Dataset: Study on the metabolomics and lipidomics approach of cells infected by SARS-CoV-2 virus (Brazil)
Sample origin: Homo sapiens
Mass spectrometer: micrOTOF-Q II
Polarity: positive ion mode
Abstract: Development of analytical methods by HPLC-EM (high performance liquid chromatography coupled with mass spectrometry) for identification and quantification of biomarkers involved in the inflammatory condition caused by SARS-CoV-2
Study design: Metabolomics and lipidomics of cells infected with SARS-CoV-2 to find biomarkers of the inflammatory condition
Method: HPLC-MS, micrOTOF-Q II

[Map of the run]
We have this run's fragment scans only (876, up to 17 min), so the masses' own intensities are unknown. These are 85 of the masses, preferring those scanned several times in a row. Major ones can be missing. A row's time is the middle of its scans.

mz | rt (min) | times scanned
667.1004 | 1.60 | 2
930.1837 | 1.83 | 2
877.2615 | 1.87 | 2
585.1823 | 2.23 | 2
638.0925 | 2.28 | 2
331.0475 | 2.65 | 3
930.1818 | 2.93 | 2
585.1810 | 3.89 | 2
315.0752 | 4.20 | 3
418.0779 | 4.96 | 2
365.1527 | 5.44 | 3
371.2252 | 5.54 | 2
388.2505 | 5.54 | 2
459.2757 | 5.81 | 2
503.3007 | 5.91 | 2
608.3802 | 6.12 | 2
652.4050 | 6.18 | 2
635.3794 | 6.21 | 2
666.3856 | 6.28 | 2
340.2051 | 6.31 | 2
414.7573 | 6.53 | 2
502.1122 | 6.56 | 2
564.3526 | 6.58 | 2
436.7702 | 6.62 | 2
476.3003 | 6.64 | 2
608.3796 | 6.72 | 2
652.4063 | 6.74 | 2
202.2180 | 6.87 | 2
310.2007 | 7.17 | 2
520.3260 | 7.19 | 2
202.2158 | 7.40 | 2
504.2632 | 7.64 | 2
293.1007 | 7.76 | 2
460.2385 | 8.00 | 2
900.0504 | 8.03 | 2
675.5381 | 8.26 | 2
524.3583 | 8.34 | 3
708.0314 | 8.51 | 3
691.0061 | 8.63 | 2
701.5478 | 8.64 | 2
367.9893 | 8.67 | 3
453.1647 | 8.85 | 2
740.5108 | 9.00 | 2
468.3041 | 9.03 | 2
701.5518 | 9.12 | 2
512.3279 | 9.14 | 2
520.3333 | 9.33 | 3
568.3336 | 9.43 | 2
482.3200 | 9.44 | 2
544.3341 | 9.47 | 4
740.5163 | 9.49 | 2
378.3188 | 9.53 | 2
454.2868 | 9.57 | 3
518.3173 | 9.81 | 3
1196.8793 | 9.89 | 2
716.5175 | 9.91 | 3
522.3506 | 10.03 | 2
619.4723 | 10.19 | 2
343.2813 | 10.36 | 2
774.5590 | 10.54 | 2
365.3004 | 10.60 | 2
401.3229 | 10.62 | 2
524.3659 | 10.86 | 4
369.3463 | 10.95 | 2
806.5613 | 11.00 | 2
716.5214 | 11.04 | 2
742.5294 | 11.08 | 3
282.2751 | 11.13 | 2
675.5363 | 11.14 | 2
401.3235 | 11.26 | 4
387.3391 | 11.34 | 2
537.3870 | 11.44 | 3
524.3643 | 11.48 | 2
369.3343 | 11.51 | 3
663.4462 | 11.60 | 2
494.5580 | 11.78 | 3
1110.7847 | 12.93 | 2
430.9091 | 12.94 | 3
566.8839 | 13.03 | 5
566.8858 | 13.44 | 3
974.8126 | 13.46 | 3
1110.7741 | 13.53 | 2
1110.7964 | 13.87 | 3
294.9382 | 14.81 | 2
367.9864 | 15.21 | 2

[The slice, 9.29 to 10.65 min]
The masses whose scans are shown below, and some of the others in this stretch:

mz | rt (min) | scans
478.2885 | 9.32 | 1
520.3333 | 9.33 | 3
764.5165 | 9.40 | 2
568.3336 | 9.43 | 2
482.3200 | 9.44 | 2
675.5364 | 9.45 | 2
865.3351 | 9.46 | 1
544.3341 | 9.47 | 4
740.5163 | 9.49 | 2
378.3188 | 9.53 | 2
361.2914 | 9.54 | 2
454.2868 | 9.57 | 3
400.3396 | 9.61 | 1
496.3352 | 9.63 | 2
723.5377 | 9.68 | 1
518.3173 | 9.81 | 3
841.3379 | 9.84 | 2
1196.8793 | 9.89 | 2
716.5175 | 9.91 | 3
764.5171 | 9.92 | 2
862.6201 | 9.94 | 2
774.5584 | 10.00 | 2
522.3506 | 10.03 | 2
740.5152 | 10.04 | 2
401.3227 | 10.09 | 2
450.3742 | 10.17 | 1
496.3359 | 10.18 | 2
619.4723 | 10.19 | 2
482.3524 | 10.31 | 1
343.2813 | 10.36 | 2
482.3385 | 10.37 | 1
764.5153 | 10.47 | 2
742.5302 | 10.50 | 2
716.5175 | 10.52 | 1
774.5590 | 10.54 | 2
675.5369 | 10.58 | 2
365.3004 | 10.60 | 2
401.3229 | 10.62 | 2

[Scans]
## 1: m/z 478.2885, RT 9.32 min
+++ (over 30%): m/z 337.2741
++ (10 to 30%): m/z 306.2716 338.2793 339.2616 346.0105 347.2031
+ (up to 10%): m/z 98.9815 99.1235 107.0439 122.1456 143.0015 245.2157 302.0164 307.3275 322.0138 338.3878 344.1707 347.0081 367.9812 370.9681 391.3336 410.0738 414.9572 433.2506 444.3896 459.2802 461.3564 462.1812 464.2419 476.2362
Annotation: lysophosphatidylethanolamine; LPE 18:2; C23H44NO7P; [M+H]+. Double-bond position and branching are not determined.
Assigned peaks: 339.2616 = C17H40O4P+ (loss of C6H5NO3); 337.2741 = C21H37O3+ (loss of C2H8NO4P)

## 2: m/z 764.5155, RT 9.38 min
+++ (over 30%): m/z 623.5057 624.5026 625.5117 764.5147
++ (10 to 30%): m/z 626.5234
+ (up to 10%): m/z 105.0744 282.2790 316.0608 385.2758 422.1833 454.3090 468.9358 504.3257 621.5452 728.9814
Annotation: Level 3: PE 38:6 | C43H74NO8P | [M+H]+. Sum composition; the individual chains are not resolved.
Assigned peaks: 764.5147 = precursor; 454.3090 = C25H45NO4P+; 282.2790 = C18H36NO+

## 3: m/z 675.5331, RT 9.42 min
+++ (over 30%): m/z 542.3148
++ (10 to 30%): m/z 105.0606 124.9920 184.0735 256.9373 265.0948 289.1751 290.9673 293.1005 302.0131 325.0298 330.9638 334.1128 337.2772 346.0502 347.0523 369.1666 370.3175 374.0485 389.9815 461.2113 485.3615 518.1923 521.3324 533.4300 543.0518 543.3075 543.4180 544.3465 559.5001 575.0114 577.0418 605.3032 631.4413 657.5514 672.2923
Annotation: Ion formula probably C37H76N2O6P+. This scan alone may not settle the call.

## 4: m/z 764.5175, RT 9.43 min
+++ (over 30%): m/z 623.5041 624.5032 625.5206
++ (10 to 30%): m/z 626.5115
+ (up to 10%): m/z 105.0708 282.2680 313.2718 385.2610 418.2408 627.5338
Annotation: Fragments are those of a phosphatidylethanolamine. Mass fits PE 38:6, C43H74NO8P, as [M+H]+.
Assigned peaks: 627.5338 = C41H71O4+ (loss of C2H4NO4P); 625.5206 = C41H69O4+ (loss of C2H6NO4P); 623.5041 = C41H67O4+ (loss of C2H8NO4P); 313.2718 = C19H37O3+

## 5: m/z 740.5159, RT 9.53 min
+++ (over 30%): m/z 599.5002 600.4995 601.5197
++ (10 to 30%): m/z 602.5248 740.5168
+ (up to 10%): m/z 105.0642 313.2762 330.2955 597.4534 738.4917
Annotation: Lipid: PE 36:4 (C41H74NO8P, [M+H]+). Only the total of carbons and double bonds is known.
Assigned peaks: 740.5168 = precursor; 601.5197 = C39H69O4+ (loss of C2H6NO4P); 599.5002 = C39H67O4+ (loss of C2H8NO4P)

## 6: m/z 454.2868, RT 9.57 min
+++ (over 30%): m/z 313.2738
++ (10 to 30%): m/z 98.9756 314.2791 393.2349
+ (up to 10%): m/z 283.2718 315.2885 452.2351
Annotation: [M+H]+ of LPE 16:0, C21H44NO7P (rule-based lipid annotation). The spectrum gives chain length, not branching or attachment site.
Assigned peaks: 315.2885 = C19H39O3+ (loss of C2H6NO4P); 313.2738 = C19H37O3+ (loss of C2H8NO4P)

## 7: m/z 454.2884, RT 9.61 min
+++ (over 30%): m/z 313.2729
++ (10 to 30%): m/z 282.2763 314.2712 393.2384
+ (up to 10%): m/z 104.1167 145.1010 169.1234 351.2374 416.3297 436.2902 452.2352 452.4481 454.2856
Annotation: Lipid: LPE 16:0 (C21H44NO7P, [M+H]+). The spectrum gives chain length, not branching or attachment site.
Assigned peaks: 454.2856 = precursor; 393.2384 = C19H38O6P+ (loss of C2H7NO); 313.2729 = C19H37O3+ (loss of C2H8NO4P); 282.2763 = C18H36NO+ (loss of C3H9O6P); 145.1010 = C11H13+

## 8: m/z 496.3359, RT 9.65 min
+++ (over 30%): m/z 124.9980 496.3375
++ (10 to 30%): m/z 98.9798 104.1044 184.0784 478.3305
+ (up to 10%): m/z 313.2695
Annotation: Ion formula C24H51NO7P+; adduct and structure open.
Assigned peaks: 496.3375 = precursor; 478.3305 = C24H49NO6P+ (loss of H2O); 124.9980 = C2H6O4P+

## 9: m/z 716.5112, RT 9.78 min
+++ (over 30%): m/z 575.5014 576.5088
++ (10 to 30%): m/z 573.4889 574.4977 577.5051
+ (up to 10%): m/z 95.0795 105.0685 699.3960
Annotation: Likely formula C39H74NO8P ([M+H]+, ion C39H75NO8P+). This scan alone may not settle the call.
Assigned peaks: 576.5088 = C33H71NO4P+ (loss of C6H4O4); 575.5014 = C37H67O4+ (loss of C2H8NO4P); 573.4889 = C37H65O4+; 105.0685 = C8H9+

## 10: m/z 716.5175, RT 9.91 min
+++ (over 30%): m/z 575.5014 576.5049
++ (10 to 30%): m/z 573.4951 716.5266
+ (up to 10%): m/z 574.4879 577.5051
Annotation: Lipid: PE 34:2 (C39H74NO8P, [M+H]+).
Assigned peaks: 716.5266 = precursor; 575.5014 = C37H67O4+ (loss of C2H8NO4P); 573.4951 = C34H70O4P+ (loss of C5H5NO4)

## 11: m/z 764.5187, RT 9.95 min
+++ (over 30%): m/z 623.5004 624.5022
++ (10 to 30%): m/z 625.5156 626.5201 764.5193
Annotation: Lipid: PE 38:6 (C43H74NO8P, [M+H]+).
Assigned peaks: 625.5156 = C41H69O4+ (loss of C2H6NO4P); 623.5004 = C41H67O4+ (loss of C2H8NO4P)

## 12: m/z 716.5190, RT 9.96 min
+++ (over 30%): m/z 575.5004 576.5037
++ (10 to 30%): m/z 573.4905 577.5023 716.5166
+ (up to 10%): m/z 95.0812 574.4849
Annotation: Fragments are those of a phosphatidylethanolamine. Mass fits PE 34:2, C39H74NO8P, as [M+H]+. Sum composition; the individual chains are not resolved.
Assigned peaks: 716.5166 = precursor; 575.5004 = C37H67O4+ (loss of C2H8NO4P)

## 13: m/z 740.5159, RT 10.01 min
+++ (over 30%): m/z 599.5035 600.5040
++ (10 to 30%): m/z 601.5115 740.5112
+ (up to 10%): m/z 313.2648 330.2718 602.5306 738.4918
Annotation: Lipid: PE 36:4 (C41H74NO8P, [M+H]+). Only the total of carbons and double bonds is known.
Assigned peaks: 740.5112 = precursor; 600.5040 = C35H71NO4P+ (loss of C6H4O4); 599.5035 = C39H67O4+ (loss of C2H8NO4P)

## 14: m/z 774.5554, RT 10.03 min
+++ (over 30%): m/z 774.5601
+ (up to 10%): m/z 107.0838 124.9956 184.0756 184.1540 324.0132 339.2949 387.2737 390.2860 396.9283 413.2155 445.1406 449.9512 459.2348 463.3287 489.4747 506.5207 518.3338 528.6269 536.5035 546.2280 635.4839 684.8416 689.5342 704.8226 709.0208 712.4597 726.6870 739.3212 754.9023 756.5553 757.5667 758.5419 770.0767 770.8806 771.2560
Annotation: Ion formula probably C42H81NO9P+. This spectrum alone may not be enough to confirm it.

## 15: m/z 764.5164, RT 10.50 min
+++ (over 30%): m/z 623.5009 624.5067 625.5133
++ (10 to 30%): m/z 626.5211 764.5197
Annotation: Fragments are those of a phosphatidylethanolamine. Mass fits PE 38:6, C43H74NO8P, as [M+H]+. Only the total of carbons and double bonds is known.
Assigned peaks: 764.5197 = precursor; 625.5133 = C41H69O4+ (loss of C2H6NO4P); 624.5067 = C37H71NO4P+ (loss of C6H4O4); 623.5009 = C41H67O4+ (loss of C2H8NO4P)

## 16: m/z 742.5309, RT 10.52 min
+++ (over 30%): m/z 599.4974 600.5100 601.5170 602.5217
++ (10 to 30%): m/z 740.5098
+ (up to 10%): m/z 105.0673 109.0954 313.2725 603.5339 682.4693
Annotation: phosphatidylethanolamine; PE 36:3; C41H76NO8P; [M+H]+.
Assigned peaks: 603.5339 = C39H71O4+ (loss of C2H6NO4P); 601.5170 = C39H69O4+ (loss of C2H8NO4P); 600.5100 = C35H71NO4P+ (loss of C6H6O4); 599.4974 = C39H67O4+; 313.2725 = C19H37O3+

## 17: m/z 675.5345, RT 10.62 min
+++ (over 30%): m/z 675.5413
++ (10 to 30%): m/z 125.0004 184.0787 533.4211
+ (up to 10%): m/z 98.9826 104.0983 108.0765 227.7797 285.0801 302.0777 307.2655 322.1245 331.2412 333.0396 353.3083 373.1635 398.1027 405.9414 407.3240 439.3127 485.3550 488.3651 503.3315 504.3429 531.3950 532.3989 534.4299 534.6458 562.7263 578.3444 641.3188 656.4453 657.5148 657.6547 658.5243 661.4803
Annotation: Ion formula probably C37H76N2O6P+. This scan alone may not settle the call.

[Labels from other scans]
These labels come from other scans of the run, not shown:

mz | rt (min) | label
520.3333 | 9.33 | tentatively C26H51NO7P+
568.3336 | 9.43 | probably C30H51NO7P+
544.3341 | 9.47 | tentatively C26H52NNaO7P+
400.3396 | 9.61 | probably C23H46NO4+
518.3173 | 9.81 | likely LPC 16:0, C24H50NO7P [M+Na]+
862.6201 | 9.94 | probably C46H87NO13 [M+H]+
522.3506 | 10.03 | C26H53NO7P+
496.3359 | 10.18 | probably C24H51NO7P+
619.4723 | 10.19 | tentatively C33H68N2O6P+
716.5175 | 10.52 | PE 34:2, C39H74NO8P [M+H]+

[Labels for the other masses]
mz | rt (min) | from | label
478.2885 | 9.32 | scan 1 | LPE 18:2, C23H44NO7P [M+H]+
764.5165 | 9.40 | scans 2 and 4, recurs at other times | PE 38:6, C43H74NO8P [M+H]+ (perhaps background, or a peak's tail)
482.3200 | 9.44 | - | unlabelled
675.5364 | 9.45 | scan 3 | tentatively C37H76N2O6P+
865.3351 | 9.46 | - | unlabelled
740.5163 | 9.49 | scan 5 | PE 36:4, C41H74NO8P [M+H]+
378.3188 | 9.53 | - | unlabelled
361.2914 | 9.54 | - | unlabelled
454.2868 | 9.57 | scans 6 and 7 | LPE 16:0, C21H44NO7P [M+H]+
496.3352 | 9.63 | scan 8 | C24H51NO7P+
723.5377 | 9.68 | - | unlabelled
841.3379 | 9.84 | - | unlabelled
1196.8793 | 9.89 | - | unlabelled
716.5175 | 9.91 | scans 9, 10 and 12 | PE 34:2, C39H74NO8P [M+H]+
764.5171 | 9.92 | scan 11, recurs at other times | PE 38:6, C43H74NO8P [M+H]+ (perhaps background, or a peak's tail)
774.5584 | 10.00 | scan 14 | tentatively C42H81NO9P+
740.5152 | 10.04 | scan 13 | PE 36:4, C41H74NO8P [M+H]+
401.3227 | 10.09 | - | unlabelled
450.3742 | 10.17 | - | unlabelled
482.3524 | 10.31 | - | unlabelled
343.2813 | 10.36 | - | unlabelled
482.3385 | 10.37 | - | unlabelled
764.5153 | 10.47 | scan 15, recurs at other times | PE 38:6, C43H74NO8P [M+H]+ (perhaps background, or a peak's tail)
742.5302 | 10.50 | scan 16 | PE 36:3, C41H76NO8P [M+H]+
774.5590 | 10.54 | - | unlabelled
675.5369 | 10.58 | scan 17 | tentatively C37H76N2O6P+
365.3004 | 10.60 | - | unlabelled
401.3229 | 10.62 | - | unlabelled